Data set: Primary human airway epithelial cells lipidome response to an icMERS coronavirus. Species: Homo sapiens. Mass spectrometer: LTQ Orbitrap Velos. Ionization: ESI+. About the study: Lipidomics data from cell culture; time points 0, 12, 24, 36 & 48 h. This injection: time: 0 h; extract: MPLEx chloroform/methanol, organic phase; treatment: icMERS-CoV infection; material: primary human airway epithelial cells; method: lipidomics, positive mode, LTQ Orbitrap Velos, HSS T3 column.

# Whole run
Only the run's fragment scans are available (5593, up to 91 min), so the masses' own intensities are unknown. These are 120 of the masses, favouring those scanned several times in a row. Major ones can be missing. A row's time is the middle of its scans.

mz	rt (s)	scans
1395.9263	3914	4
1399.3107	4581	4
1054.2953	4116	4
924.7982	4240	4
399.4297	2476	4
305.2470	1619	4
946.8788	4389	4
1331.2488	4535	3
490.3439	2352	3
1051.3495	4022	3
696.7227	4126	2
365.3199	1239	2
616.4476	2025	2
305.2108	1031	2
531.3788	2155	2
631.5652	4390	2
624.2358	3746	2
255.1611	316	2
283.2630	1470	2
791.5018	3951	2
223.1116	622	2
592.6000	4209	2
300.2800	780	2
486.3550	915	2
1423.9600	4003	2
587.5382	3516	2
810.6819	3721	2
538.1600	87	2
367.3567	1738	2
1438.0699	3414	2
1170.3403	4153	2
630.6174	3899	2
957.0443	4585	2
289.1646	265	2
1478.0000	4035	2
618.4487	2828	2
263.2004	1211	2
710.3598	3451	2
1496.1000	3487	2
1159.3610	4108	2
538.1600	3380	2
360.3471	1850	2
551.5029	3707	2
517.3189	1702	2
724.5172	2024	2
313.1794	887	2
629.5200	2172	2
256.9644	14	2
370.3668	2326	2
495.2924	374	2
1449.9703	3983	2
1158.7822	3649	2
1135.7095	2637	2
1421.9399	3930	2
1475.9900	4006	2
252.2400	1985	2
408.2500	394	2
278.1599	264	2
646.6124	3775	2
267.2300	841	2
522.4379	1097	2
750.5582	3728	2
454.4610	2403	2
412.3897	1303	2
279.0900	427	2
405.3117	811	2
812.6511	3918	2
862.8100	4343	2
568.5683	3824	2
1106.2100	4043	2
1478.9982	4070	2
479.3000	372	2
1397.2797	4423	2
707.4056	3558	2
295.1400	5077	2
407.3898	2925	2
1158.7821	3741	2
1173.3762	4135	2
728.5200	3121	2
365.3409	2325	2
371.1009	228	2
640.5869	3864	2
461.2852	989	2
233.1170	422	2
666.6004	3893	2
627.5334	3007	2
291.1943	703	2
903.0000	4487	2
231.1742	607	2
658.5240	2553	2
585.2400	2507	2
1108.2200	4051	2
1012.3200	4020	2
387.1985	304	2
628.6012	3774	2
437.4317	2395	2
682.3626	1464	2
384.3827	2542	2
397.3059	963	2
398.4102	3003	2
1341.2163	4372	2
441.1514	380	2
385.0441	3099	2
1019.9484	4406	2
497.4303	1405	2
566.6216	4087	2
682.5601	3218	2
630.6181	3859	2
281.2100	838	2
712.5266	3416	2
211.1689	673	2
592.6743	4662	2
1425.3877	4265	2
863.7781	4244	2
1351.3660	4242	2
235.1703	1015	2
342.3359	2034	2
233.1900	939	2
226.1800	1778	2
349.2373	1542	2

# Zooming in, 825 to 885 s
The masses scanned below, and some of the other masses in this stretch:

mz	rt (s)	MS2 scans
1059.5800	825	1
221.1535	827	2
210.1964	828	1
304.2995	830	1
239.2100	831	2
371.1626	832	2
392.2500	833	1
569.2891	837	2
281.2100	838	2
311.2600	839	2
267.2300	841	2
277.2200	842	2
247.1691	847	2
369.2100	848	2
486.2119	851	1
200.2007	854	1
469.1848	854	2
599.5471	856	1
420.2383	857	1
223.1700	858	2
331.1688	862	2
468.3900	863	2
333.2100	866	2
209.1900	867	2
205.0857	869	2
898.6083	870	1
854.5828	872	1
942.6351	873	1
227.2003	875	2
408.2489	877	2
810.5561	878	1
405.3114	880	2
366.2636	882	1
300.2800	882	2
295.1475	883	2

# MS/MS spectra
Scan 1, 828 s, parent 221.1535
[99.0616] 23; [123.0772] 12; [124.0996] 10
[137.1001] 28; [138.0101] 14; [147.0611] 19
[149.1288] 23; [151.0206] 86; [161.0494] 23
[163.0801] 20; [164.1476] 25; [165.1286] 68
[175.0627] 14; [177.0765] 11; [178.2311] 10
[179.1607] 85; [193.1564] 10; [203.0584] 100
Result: The ion is C14H21O2+. This scan alone may not settle the call. Much of the strong signal is not assigned to this ion.

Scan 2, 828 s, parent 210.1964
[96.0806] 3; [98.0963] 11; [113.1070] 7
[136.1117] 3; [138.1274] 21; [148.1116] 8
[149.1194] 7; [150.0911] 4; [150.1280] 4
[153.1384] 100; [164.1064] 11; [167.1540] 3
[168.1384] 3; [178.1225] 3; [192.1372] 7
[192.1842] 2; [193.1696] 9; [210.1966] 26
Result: Likely formula C12H23N3 ([M+H]+, ion C12H24N3+).
Fragment ions:
m/z 210.1966 C12H24N3+ precursor
m/z 193.1696 C12H21N2+ (loss of NH3)
m/z 153.1384 C9H17N2+ (loss of C3H7N)
m/z 138.1274 C9H16N+ (loss of C3H8N2)
m/z 113.1070 C6H13N2+ (loss of C6H11N)
m/z 98.0963 C6H12N+

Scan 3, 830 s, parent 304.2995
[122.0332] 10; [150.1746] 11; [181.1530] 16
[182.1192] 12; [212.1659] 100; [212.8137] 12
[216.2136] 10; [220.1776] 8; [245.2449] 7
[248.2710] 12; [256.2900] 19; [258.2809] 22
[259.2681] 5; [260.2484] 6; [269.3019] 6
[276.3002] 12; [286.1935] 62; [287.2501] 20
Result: Tentative composition C21H38N+.

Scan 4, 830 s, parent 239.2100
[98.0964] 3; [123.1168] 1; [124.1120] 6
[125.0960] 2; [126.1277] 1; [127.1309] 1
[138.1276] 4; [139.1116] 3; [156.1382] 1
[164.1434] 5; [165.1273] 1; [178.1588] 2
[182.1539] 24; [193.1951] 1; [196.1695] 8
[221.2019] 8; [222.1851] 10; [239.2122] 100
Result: Likely formula C14H26N2O ([M+H]+, ion C14H27N2O+).
Fragment ions:
m/z 239.2122 C14H27N2O+ precursor
m/z 222.1851 C14H24NO+ (loss of NH3)
m/z 221.2019 C14H25N2+ (loss of H2O)
m/z 196.1695 C12H22NO+ (loss of C2H5N)
m/z 182.1539 C11H20NO+ (loss of C3H7N)
m/z 178.1588 C12H20N+ (loss of C2H7NO)
m/z 165.1273 C11H17O+ (loss of C3H10N2)
m/z 164.1434 C11H18N+ (loss of C3H9NO)
m/z 156.1382 C9H18NO+ (loss of C5H9N)
m/z 139.1116 C9H15O+
m/z 138.1276 C9H16N+
m/z 126.1277 C8H16N+
m/z 125.0960 C8H13O+
m/z 124.1120 C8H14N+
m/z 123.1168 C9H15+
m/z 98.0964 C6H12N+

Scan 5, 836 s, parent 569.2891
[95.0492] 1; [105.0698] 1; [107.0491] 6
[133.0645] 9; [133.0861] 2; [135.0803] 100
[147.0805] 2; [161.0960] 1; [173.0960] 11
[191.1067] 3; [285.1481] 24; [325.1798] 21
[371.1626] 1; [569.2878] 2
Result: Tentatively CC(C)(c1ccc(O)cc1)c1ccc(OCC(O)COc2ccc(C(C)(C)c3ccc(OCC4CO4)cc3)cc2)cc1 or a related isomer (C36H40O6, [M+H]+). Likely class: Benzene and substituted derivatives.
Fragment ions:
m/z 569.2878 C36H41O6+ precursor
m/z 325.1798 C21H25O3+
m/z 285.1481 C18H21O3+
m/z 173.0960 C12H13O+
m/z 135.0803 C9H11O+
m/z 133.0645 C9H9O+
m/z 107.0491 C7H7O+

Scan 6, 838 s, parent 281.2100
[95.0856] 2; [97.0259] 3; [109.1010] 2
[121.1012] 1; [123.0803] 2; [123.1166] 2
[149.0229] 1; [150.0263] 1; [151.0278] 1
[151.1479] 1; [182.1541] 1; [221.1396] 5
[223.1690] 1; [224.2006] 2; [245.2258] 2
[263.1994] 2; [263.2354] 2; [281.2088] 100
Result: Neutral losses: H2O to 263.1994. By mass alone: 151.1479 C11H19+, 123.1166 C9H15+, 123.0803 C8H11O+, 121.1012 C9H13+, 109.1010 C8H13+, 95.0856 C7H11+.

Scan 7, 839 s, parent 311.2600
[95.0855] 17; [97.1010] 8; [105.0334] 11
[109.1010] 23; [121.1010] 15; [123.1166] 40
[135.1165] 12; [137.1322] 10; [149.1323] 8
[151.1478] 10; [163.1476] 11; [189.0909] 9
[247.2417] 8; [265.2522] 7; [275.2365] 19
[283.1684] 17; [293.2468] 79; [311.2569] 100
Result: Tentative composition C19H35O3+.
Fragment ions:
m/z 311.2569 C19H35O3+ precursor
m/z 293.2468 C19H33O2+ (loss of H2O)
m/z 275.2365 C19H31O+ (loss of 2 H2O)
m/z 265.2522 C18H33O+ (loss of CH2O2)
m/z 247.2417 C18H31+ (loss of CH2O2 + H2O)
m/z 163.1476 C12H19+
m/z 151.1478 C11H19+
m/z 149.1323 C11H17+
m/z 137.1322 C10H17+
m/z 135.1165 C10H15+
m/z 123.1166 C9H15+
m/z 121.1010 C9H13+
m/z 109.1010 C8H13+
m/z 105.0334 C7H5O+
m/z 97.1010 C7H13+
m/z 95.0855 C7H11+

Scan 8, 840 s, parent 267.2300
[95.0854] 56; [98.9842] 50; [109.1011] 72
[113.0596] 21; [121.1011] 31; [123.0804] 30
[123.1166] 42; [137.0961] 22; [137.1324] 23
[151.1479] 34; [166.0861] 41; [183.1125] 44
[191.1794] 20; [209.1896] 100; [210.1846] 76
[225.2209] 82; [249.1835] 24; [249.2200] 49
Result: Neutral losses: H2O to 249.2200. By mass alone: 151.1479 C11H19+, 137.1324 C10H17+, 137.0961 C9H13O+, 123.1166 C9H15+, 123.0804 C8H11O+, 121.1011 C9H13+, 113.0596 C6H9O2+, 109.1011 C8H13+, 95.0854 C7H11+.

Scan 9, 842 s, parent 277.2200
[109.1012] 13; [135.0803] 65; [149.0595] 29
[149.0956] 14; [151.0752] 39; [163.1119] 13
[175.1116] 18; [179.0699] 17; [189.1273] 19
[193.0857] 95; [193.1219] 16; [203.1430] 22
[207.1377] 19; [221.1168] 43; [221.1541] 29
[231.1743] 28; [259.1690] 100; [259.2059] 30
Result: Unknown.

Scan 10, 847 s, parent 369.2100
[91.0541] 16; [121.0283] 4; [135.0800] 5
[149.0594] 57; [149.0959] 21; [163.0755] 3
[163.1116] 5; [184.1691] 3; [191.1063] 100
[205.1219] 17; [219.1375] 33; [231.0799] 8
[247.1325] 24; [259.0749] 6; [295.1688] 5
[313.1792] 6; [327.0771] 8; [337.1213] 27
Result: By mass alone: 149.0959 C10H13O+, 91.0541 C7H7+. Often a marker: 91.0541 (benzyl or tropylium); isomers are possible.

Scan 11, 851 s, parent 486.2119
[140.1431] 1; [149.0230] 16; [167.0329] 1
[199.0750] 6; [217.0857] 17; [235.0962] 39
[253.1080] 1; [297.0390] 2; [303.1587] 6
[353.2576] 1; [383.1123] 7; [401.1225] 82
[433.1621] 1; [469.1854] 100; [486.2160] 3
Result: Likely formula C26H28O8 ([M+NH4]+, ion C26H32NO8+).
Fragment ions:
m/z 486.2160 C26H32NO8+ precursor
m/z 469.1854 C26H29O8+ (loss of NH3)
m/z 401.1225 C21H21O8+ (loss of C5H11N)
m/z 383.1123 C21H19O7+
m/z 303.1587 C18H23O4+
m/z 235.0962 C13H15O4+
m/z 217.0857 C13H13O3+
m/z 199.0750 C13H11O2+
m/z 149.0230 C8H5O3+
Candidates for C26H28O8 [M+NH4]+, with the chance of each:
CC1(C)COC(=O)c2cccc(c2)C(=O)OCC(C)(C)COC(=O)c2cccc(c2)C(=O)OC1, p=17%
CC1(C)COC(=O)c2ccc(cc2)C(=O)OCC(C)(C)COC(=O)c2ccc(cc2)C(=O)OC1, p=16%
O=C1OCCCCCOC(=O)c2ccc(cc2)C(=O)OCCCCCOC(=O)c2ccc1cc2, p=15%
CC1(C)COC(=O)c2ccccc2C(=O)OCC(C)(C)COC(=O)c2ccccc2C(=O)OC1, p=4%
something else, p=48%

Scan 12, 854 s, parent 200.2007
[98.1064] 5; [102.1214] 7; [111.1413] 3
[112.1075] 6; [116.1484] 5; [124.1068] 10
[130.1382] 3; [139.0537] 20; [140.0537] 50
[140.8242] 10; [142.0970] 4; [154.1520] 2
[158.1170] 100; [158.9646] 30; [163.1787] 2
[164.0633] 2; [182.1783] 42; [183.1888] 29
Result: Tentative composition C12H26NO+. Much of the strong signal is not assigned to this ion.

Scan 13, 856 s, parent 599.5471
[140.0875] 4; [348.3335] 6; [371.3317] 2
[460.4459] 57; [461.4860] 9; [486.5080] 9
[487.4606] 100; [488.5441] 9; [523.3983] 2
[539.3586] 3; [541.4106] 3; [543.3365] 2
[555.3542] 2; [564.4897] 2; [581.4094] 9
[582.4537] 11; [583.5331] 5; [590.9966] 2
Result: Likely formula C35H66N8 ([M+H]+, ion C35H67N8+). This scan alone may not settle the call.
Fragment ions:
m/z 487.4606 C30H57N5+•
Candidates for C35H66N8 [M+H]+, with the chance of each:
CC(C)(C)CC(C)(C)Nc1nc2nc(n1)N(C1CC(C)(C)NC(C)(C)C1)CCCCCCN2C1CC(C)(C)NC(C)(C)C1, p=20%
Cc1nc(NC2CCCCC2)nc(N(CCCCCCN(C)C2CC(C)(C)NC(C)(C)C2)C2CC(C)(C)NC(C)(C)C2)n1, p=5%
something else, p=75%

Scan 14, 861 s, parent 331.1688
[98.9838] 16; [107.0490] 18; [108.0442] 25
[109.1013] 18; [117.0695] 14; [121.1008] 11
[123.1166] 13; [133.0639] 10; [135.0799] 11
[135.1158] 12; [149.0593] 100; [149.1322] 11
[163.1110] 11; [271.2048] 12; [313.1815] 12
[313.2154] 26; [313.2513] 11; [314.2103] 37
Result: By mass alone: 149.1322 C11H17+, 123.1166 C9H15+, 121.1008 C9H13+, 117.0695 C9H9+, 109.1013 C8H13+, 108.0442 C6H6NO+, 107.0490 C7H7O+.

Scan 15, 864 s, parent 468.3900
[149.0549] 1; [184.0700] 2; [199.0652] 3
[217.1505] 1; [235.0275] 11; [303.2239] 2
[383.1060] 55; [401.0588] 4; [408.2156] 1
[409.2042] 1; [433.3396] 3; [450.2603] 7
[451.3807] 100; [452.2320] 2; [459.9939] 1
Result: The ion is C24H54NO7+. This scan alone may not settle the call. Much of the strong signal is not assigned to this ion.

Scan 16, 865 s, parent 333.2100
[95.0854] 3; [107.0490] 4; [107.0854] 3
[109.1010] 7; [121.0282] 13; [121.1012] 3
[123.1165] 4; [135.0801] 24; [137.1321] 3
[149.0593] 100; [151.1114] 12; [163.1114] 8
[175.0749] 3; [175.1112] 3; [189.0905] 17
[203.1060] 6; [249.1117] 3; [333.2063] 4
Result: By mass alone: 109.1010 C8H13+.

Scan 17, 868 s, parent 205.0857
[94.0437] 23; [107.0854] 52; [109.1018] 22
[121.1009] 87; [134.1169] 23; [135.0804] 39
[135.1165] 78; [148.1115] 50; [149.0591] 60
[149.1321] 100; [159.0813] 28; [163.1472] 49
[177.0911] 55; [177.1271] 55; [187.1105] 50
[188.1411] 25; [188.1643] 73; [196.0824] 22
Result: Tentative composition C12H13O3+.

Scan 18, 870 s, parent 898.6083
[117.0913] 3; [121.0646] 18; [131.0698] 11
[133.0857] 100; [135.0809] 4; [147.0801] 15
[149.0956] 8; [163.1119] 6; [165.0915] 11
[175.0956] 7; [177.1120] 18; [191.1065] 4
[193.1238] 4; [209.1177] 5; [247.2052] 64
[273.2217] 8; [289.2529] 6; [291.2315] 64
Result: Tentatively CCCCCCCCCc1ccc(OCCOCCOCCOCCOCCOCCOCCOCCOCCOCCOCCOCCOCCOCCOCCO)cc1 or a related isomer (C45H84O16, [M+NH4]+).
Fragment ions:
m/z 291.2315 C19H31O2+
m/z 289.2529 C20H33O+
m/z 273.2217 C19H29O+
m/z 247.2052 C17H27O+
m/z 209.1177 C12H17O3+
m/z 191.1065 C12H15O2+
m/z 177.1120 C8H17O4+
m/z 175.0956 C8H15O4+
m/z 165.0915 C10H13O2+
m/z 163.1119 C11H15O+
m/z 149.0956 C10H13O+
m/z 147.0801 C10H11O+
m/z 133.0857 C6H13O3+
m/z 131.0698 C6H11O3+
m/z 121.0646 C8H9O+
Candidates for C45H84O16 [M+NH4]+, with the chance of each:
CCCCCCCCCc1ccc(OCCOCCOCCOCCOCCOCCOCCOCCOCCOCCOCCOCCOCCOCCOCCO)cc1, p=13%
CCCCCC(C)(CC)c1ccc(OCCOCCOCCOCCOCCOCCOCCOCCOCCOCCOCCOCCOCCOCCOCCO)cc1, p=4%
something else, p=83%

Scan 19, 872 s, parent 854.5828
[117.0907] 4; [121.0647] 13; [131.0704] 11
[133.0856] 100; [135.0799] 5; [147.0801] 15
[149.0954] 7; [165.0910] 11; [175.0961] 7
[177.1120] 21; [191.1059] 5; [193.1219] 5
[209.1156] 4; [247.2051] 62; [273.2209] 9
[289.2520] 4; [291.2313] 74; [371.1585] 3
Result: Tentatively CCCCCCCCCc1ccc(OCCOCCOCCOCCOCCOCCOCCOCCOCCOCCOCCOCCOCCOCCO)cc1 or a related isomer (C43H80O15, [M+NH4]+). Likely class: Phenol ethers.
Fragment ions:
m/z 291.2313 C19H31O2+
m/z 289.2520 C20H33O+
m/z 273.2209 C19H29O+
m/z 247.2051 C17H27O+
m/z 193.1219 C12H17O2+
m/z 191.1059 C12H15O2+
m/z 177.1120 C8H17O4+
m/z 175.0961 C8H15O4+
m/z 165.0910 C10H13O2+
m/z 149.0954 C10H13O+
m/z 147.0801 C10H11O+
m/z 135.0799 C9H11O+
m/z 133.0856 C6H13O3+
m/z 131.0704 C6H11O3+
m/z 121.0647 C8H9O+
Candidates for C43H80O15 [M+NH4]+, with the chance of each:
CCCCCCCCCc1ccc(OCCOCCOCCOCCOCCOCCOCCOCCOCCOCCOCCOCCOCCOCCO)cc1, p=12%
CCC(C)CCC(CC)c1ccc(OCCOCCOCCOCCOCCOCCOCCOCCOCCOCCOCCOCCOCCOCCO)cc1, p=4%
CCCCCCC(C)(C)c1ccc(OCCOCCOCCOCCOCCOCCOCCOCCOCCOCCOCCOCCOCCOCCO)cc1, p=3%
something else, p=81%

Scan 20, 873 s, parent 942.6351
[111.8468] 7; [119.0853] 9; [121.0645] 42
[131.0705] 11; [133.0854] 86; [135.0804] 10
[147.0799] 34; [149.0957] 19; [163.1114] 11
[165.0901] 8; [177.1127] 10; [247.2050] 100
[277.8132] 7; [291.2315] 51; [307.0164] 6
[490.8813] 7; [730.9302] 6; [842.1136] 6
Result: Tentatively CCCCCCCCCc1ccc(OCCOCCOCCOCCOCCOCCOCCOCCOCCOCCOCCOCCOCCOCCOCCOCCO)cc1 or a related isomer (C47H88O17, [M+NH4]+).
Fragment ions:
m/z 291.2315 C19H31O2+
m/z 247.2050 C17H27O+
m/z 177.1127 C8H17O4+
m/z 165.0901 C10H13O2+
m/z 163.1114 C11H15O+
m/z 149.0957 C10H13O+
m/z 147.0799 C10H11O+
m/z 135.0804 C9H11O+
m/z 133.0854 C6H13O3+
m/z 131.0705 C6H11O3+
m/z 121.0645 C8H9O+
m/z 119.0853 C9H11+
Candidates for C47H88O17 [M+NH4]+, with the chance of each:
CCCCCCCCCc1ccc(OCCOCCOCCOCCOCCOCCOCCOCCOCCOCCOCCOCCOCCOCCOCCOCCO)cc1, p=19%
CCCCCC(C)(CC)c1ccc(OCCOCCOCCOCCOCCOCCOCCOCCOCCOCCOCCOCCOCCOCCOCCOCCO)cc1, p=5%
CCCCCCC(C)(C)c1ccc(OCCOCCOCCOCCOCCOCCOCCOCCOCCOCCOCCOCCOCCOCCOCCOCCO)cc1, p=4%
CCCC(C)(CC(C)C)c1ccc(OCCOCCOCCOCCOCCOCCOCCOCCOCCOCCOCCOCCOCCOCCOCCOCCO)cc1, p=3%
something else, p=69%

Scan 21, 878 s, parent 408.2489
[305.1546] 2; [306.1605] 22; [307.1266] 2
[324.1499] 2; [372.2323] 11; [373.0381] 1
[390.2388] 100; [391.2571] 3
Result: Tentative composition C21H34N3O5+. This scan alone may not settle the call.
Fragment ions:
m/z 390.2388 C21H32N3O4+ (loss of H2O)
m/z 306.1605 C19H20N3O+

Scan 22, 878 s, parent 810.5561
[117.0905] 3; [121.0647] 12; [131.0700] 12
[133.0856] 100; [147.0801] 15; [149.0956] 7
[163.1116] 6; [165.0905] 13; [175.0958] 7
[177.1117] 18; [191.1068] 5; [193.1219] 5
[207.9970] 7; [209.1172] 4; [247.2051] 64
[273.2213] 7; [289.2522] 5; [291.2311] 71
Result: Tentatively CCCCCCCCCc1ccc(OCCOCCOCCOCCOCCOCCOCCOCCOCCOCCOCCOCCOCCO)cc1 or a related isomer (C41H76O14, [M+NH4]+). Likely class: Phenol ethers.
Fragment ions:
m/z 291.2311 C19H31O2+
m/z 289.2522 C20H33O+
m/z 273.2213 C19H29O+
m/z 247.2051 C17H27O+
m/z 209.1172 C12H17O3+
m/z 193.1219 C12H17O2+
m/z 191.1068 C12H15O2+
m/z 177.1117 C8H17O4+
m/z 175.0958 C8H15O4+
m/z 165.0905 C10H13O2+
m/z 163.1116 C11H15O+
m/z 149.0956 C10H13O+
m/z 147.0801 C10H11O+
m/z 133.0856 C6H13O3+
m/z 131.0700 C6H11O3+
m/z 121.0647 C8H9O+
Candidates for C41H76O14 [M+NH4]+, with the chance of each:
CCCCCCCCCc1ccc(OCCOCCOCCOCCOCCOCCOCCOCCOCCOCCOCCOCCOCCO)cc1, p=22%
CCC(C)CCC(CC)c1ccc(OCCOCCOCCOCCOCCOCCOCCOCCOCCOCCOCCOCCOCCO)cc1, p=6%
CCCCCCC(C)(C)c1ccc(OCCOCCOCCOCCOCCOCCOCCOCCOCCOCCOCCOCCOCCO)cc1, p=5%
CCCCCC(C)(CC)c1ccc(OCCOCCOCCOCCOCCOCCOCCOCCOCCOCCOCCOCCOCCO)cc1, p=4%
something else, p=63%

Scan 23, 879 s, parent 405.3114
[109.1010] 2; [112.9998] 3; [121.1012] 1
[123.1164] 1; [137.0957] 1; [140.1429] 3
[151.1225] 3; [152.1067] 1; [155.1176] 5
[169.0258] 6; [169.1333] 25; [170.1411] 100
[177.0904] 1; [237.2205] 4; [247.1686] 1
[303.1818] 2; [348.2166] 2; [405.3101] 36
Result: Tentative formulas, best first: C24H41N2O3+, score 0.66. The first would be C24H40N2O3 as [M+H]+. If C24H41N2O3+: fragment formulas: 237.2205 C16H29O+, 169.1333 C9H17N2O+, 155.1176 C8H15N2O+.

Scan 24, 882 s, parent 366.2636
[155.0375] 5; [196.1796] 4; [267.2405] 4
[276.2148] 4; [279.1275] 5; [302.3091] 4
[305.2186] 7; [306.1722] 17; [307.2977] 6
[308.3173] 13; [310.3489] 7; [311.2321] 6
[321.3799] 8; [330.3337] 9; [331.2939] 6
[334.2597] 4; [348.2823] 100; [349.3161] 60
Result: Tentative composition C21H36NO4+. This scan alone may not settle the call. Much of the strong signal is not assigned to this ion.

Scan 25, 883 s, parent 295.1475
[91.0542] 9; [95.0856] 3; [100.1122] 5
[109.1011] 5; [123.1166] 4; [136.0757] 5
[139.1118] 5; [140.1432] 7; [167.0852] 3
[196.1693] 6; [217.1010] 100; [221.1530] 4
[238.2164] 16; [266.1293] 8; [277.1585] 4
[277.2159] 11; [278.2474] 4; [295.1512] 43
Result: Tentative formulas, best first: C23H19+, score 0.32; C15H23N2O2S+, score 0.11. Neutral losses: C6H6 to 217.1010. By mass alone: 140.1432 C9H18N+, 136.0757 C8H10NO+, 109.1011 C8H13+, 100.1122 C6H14N+, 91.0542 C7H7+.

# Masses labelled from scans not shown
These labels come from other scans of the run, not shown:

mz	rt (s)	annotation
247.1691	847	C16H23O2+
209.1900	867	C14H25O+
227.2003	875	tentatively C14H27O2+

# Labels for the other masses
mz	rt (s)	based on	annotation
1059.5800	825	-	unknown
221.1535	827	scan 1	probably C14H21O2+ (the spectrum may be mixed)
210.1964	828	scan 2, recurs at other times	probably C12H23N3 [M+H]+ (perhaps background, or a peak's tail)
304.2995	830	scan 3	tentatively C21H38N+
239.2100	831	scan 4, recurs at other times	probably C14H26N2O [M+H]+ (perhaps background, or a peak's tail)
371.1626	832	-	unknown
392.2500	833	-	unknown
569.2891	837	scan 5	tentatively CC(C)(c1ccc(O)cc1)c1ccc(OCC(O)COc2ccc(C(C)(C)c3ccc(OCC4CO4)cc3)cc2)cc1 or an isomer, C36H40O6 [M+H]+, usually a lab contaminant
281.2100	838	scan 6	unknown
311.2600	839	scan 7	tentatively C19H35O3+
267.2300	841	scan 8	unknown
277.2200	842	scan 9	unknown
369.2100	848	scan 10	unknown
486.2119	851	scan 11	probably C26H28O8 [M+NH4]+
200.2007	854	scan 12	tentatively C12H26NO+ (the spectrum may be mixed)
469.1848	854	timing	probably [M+H]+ of the molecule that gives 486.2119 (C26H28O8)
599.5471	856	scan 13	probably C35H66N8 [M+H]+
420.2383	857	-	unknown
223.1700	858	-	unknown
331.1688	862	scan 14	unknown
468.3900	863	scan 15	probably C24H54NO7+ (the spectrum may be mixed)
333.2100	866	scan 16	unknown
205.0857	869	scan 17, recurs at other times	tentatively C12H13O3+ (perhaps background, or a peak's tail)
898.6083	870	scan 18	tentatively CCCCCCCCCc1ccc(OCCOCCOCCOCCOCCOCCOCCOCCOCCOCCOCCOCCOCCOCCOCCO)cc1 or an isomer, C45H84O16 [M+NH4]+, usually a lab contaminant
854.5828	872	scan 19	tentatively CCCCCCCCCc1ccc(OCCOCCOCCOCCOCCOCCOCCOCCOCCOCCOCCOCCOCCOCCO)cc1 or an isomer, C43H80O15 [M+NH4]+, usually a lab contaminant
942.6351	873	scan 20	tentatively CCCCCCCCCc1ccc(OCCOCCOCCOCCOCCOCCOCCOCCOCCOCCOCCOCCOCCOCCOCCOCCO)cc1 or an isomer, C47H88O17 [M+NH4]+, usually a lab contaminant
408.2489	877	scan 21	tentatively C21H34N3O5+
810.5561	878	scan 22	tentatively CCCCCCCCCc1ccc(OCCOCCOCCOCCOCCOCCOCCOCCOCCOCCOCCOCCOCCO)cc1 or an isomer, C41H76O14 [M+NH4]+, usually a lab contaminant
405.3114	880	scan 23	unknown
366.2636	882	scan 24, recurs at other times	tentatively C21H36NO4+ (the spectrum may be mixed) (perhaps background, or a peak's tail)
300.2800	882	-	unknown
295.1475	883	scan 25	unknown

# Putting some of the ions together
- At 851 s, 2 masses probably come from one molecule, C26H28O8: 486.2119 [M+NH4]+ and 469.1848 [M+H]+.